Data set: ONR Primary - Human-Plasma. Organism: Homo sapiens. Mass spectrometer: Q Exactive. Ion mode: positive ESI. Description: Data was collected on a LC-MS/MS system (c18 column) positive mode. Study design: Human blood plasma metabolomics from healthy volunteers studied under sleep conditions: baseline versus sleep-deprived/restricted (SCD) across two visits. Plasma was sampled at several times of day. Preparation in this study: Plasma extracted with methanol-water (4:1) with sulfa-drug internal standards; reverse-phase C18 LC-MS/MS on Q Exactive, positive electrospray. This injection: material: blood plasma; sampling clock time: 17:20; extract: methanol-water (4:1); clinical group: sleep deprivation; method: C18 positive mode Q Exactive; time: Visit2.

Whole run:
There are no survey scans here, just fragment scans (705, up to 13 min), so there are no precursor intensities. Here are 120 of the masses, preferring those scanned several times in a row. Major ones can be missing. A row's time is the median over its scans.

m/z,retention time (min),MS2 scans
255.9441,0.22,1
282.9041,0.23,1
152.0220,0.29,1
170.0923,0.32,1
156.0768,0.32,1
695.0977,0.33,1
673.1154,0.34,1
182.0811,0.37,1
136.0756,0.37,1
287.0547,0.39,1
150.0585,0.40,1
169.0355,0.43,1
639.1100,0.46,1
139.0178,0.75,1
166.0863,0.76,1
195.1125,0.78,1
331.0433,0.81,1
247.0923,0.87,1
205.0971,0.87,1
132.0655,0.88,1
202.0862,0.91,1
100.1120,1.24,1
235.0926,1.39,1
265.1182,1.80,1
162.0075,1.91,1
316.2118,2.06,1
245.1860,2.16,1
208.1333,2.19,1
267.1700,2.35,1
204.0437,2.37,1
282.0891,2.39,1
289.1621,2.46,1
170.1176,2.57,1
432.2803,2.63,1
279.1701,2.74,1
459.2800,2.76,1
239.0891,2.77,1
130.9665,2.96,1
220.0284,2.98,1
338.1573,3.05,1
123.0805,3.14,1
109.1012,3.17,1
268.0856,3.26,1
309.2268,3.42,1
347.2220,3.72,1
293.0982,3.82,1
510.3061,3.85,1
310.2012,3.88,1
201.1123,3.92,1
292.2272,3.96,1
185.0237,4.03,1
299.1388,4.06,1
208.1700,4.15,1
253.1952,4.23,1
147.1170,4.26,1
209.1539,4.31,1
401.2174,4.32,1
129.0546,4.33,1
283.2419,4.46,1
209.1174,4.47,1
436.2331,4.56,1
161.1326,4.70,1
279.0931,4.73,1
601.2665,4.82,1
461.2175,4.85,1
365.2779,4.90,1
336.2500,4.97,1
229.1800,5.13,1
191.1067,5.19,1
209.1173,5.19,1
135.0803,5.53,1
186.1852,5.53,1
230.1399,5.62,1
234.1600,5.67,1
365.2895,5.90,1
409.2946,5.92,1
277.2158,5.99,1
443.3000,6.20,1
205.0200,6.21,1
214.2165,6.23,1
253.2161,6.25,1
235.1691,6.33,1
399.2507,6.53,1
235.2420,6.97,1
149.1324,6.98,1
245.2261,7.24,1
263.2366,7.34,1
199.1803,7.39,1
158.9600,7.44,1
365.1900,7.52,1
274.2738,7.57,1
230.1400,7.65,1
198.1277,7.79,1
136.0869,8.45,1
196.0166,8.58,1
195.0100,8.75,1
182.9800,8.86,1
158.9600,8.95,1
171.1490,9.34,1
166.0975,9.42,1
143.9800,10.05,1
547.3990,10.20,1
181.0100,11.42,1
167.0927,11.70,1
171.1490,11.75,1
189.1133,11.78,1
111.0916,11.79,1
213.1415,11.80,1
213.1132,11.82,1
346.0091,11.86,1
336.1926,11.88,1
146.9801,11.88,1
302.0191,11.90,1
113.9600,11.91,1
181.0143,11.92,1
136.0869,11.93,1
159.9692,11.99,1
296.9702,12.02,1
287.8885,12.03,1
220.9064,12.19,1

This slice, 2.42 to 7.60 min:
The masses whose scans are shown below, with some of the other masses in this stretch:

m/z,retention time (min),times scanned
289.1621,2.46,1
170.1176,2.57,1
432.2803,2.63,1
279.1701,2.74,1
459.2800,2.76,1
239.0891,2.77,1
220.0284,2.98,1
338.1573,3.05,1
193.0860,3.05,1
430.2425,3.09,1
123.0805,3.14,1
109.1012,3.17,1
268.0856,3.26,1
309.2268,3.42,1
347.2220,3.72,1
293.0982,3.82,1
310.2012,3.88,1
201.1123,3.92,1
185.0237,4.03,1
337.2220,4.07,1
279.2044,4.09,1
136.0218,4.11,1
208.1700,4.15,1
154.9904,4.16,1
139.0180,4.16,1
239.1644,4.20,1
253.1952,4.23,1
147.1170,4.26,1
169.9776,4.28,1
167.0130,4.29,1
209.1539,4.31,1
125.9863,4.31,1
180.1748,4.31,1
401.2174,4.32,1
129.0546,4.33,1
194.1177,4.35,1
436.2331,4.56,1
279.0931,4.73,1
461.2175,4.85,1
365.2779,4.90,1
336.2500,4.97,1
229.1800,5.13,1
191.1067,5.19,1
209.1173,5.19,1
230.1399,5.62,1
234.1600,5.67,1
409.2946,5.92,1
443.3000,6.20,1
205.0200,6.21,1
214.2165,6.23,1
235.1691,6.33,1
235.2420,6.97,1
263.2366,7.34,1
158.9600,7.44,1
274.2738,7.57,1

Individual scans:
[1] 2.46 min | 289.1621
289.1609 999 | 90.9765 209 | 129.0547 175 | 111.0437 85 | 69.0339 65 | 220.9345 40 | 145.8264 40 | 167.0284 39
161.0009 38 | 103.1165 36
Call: By mass alone: 69.0339 C4H5O+.

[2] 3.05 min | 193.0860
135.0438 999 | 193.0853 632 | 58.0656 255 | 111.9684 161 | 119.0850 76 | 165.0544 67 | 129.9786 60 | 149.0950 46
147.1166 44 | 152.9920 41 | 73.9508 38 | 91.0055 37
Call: Composition C11H13O3+; not identified further. A better scan would help confirm this. Estimated probability 0.97.

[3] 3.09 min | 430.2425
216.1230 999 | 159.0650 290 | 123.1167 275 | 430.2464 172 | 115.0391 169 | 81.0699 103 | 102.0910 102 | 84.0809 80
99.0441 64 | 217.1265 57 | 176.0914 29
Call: Fragment formulas: 216.1230 C10H18NO4+, 159.0650 C7H11O4+. [M+H]+ of C21H35NO8, probably COC(=O)CCC(=O)OCCN1C(C)(C)CC(OC(=O)CCC(=O)OC)CC1(C)C. Estimated probability 0.78.
Structure candidates for C21H35NO8 [M+H]+, most likely first: 78% COC(=O)CCC(=O)OCCN1C(C)(C)CC(OC(=O)CCC(=O)OC)CC1(C)C; 22% something else

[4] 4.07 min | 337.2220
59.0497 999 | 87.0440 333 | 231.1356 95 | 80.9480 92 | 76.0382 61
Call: Best ion formula, uncertain: C16H33O7+. A better scan would help confirm this. Estimated probability 0.70.

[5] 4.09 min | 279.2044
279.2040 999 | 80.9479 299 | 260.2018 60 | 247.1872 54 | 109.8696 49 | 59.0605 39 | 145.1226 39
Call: Best ion formula, uncertain: C14H28N2NaO2+. This ion alone may not settle the call.

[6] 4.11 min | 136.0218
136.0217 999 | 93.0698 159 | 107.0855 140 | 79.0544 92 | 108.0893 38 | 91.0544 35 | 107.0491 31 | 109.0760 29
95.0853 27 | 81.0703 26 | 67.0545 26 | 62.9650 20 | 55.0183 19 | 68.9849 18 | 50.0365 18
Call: Best ion formula, uncertain: C7H6NS+.

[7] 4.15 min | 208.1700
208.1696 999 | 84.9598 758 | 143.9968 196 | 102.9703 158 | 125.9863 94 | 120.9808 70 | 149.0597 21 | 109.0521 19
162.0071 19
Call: Best ion formula, uncertain: C13H22NO+. A better scan would help confirm this. Some main peaks are unassigned, so the spectrum may be mixed.

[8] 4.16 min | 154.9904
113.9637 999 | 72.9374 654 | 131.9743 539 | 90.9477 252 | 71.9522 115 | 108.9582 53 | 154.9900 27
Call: Reads as inorganic or metal-containing ion. Estimated probability 0.80.

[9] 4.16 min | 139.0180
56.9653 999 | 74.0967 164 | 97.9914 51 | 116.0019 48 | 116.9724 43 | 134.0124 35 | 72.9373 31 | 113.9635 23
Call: Reads as inorganic or metal-containing ion. Estimated probability 0.80.

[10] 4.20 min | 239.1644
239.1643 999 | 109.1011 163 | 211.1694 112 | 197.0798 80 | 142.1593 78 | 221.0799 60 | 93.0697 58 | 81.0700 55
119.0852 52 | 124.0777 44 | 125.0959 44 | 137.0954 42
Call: Losses from the precursor: CO to 211.1694. Fragments: 211.1694 C13H23O2+, 109.1011 C8H13+, 93.0697 C7H9+. Best ion formula, uncertain: C14H23O3+. Estimated probability 0.85.

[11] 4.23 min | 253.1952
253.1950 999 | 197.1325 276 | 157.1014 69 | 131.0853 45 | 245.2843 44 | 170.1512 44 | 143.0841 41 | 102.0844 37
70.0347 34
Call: Losses from the precursor: C4H8 to 197.1325. Peaks explained: 197.1325 C15H17+, 157.1014 C12H13+, 131.0853 C10H11+. Best ion formula, uncertain: C19H25+. Estimated probability 0.72.

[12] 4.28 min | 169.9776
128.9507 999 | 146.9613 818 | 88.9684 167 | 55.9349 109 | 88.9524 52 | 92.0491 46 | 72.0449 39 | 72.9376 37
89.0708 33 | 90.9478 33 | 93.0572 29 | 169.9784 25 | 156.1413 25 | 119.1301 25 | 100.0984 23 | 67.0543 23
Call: Reads as inorganic or metal-containing ion. Estimated probability 0.80.

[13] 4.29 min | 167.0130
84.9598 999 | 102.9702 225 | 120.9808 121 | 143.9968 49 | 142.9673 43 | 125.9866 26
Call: Reads as inorganic or metal-containing ion. Estimated probability 0.80.

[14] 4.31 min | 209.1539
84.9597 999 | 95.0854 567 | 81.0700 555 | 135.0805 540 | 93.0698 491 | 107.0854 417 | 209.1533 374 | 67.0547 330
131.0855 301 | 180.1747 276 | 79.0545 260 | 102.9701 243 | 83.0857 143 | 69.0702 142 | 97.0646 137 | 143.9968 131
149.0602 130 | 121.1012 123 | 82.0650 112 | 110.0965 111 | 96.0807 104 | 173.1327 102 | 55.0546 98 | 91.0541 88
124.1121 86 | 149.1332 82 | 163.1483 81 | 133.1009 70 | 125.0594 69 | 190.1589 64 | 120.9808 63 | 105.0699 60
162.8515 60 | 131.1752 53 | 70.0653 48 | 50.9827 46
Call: Losses from the precursor: 2 H2O to 173.1327. Assigned ions: 135.0805 C9H11O+, 95.0854 C7H11+, 81.0700 C6H9+. Composition C13H21O2+; not identified further. Estimated probability 0.99.

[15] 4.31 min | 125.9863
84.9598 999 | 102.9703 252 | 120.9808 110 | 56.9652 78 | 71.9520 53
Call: Probably not a sample metabolite as such: calcium adduct ion, CaC3H4NO2+. Estimated probability 0.65.

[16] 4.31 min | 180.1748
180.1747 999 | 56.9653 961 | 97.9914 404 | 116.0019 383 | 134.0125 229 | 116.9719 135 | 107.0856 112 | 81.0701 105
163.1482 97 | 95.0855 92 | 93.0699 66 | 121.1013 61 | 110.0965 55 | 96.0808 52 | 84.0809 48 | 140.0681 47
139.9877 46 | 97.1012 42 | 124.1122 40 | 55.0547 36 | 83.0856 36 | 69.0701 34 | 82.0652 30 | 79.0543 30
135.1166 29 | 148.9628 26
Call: Losses from the precursor: NH3 to 163.1482. Composition C12H22N+; not identified further. Possibly formed in the source. Some main peaks are unassigned, so the spectrum may be mixed.

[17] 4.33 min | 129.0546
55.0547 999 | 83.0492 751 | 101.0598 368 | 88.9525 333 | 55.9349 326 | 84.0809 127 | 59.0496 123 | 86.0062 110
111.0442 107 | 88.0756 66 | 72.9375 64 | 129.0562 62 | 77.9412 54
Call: Losses from the precursor: H2O to 111.0442, CO to 101.0598, CH2O2 to 83.0492, C2H2O3 to 55.0547. By mass alone: 111.0442 C6H7O2+, 101.0598 C5H9O2+, 83.0492 C5H7O+, 59.0496 C3H7O+, 55.0547 C4H7+.

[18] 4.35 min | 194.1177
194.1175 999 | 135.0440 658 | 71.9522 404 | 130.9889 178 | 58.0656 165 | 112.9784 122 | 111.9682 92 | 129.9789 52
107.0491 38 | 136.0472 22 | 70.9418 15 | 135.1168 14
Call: Losses from the precursor: C3H9N to 135.0440. Assigned product ions: 135.0440 C8H7O2+, 107.0491 C7H7O+, 58.0656 C3H8N+. Likely formula C11H16NO2 ([M]+, ion C11H16NO2+). Estimated probability 0.81.
Structure candidates for C11H16NO2 [M]+, most likely first: 48% (4-carboxyphenyl)methyl-trimethylazanium, C[N+](C)(C)Cc1ccc(C(=O)O)cc1; 3% (3-carboxyphenyl)methyl-trimethylazanium, C[N+](C)(C)Cc1cccc(C(=O)O)c1; 49% something else

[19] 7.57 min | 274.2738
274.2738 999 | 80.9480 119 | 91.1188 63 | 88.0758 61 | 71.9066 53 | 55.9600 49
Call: Best ion formula, uncertain: C16H36NO2+.

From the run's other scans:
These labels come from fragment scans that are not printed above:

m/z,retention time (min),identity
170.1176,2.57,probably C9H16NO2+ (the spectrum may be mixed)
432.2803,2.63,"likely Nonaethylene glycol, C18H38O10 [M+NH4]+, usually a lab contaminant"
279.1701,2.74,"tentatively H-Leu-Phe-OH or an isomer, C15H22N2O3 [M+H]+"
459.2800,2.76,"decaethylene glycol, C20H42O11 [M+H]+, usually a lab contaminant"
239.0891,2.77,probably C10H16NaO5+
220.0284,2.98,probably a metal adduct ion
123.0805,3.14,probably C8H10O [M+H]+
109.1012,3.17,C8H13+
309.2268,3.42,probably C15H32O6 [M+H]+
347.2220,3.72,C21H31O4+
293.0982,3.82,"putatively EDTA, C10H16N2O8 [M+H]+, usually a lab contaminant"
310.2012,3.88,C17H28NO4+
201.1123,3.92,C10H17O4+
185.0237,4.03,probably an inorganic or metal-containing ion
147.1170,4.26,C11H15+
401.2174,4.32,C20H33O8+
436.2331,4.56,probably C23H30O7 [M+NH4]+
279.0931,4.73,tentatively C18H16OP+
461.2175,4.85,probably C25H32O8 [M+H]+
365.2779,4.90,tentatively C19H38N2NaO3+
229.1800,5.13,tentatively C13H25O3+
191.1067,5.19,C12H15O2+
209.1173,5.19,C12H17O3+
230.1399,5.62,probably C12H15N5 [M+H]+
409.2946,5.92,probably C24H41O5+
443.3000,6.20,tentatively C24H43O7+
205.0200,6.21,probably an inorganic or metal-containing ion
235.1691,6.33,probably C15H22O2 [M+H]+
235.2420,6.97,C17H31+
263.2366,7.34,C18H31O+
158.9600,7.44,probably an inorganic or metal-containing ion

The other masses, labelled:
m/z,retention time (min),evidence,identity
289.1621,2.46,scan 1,no label
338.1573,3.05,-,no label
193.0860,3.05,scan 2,probably C11H13O3+
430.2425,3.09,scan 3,"likely COC(=O)CCC(=O)OCCN1C(C)(C)CC(OC(=O)CCC(=O)OC)CC1(C)C, C21H35NO8 [M+H]+, usually a lab contaminant"
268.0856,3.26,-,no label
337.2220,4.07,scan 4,tentatively C16H33O7+
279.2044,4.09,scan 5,tentatively C14H28N2NaO2+
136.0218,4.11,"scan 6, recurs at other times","tentatively C7H6NS+ (perhaps background, or a peak's tail)"
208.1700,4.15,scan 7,tentatively C13H22NO+ (the spectrum may be mixed)
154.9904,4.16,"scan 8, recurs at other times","probably an inorganic or metal-containing ion (perhaps background, or a peak's tail)"
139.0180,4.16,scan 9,probably an inorganic or metal-containing ion
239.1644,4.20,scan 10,tentatively C14H23O3+
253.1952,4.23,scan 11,tentatively C19H25+
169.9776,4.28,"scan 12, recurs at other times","probably an inorganic or metal-containing ion (perhaps background, or a peak's tail)"
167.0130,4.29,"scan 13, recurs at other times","probably an inorganic or metal-containing ion (perhaps background, or a peak's tail)"
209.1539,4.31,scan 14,C13H21O2+
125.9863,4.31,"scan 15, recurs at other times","probably a calcium adduct ion (perhaps background, or a peak's tail)"
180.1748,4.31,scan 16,probably C12H22N+ (the spectrum may be mixed)
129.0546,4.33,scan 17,no label
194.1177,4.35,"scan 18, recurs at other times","probably C11H16NO2 [M]+ (perhaps background, or a peak's tail)"
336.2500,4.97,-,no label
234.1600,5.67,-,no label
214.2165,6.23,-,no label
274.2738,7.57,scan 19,tentatively C16H36NO2+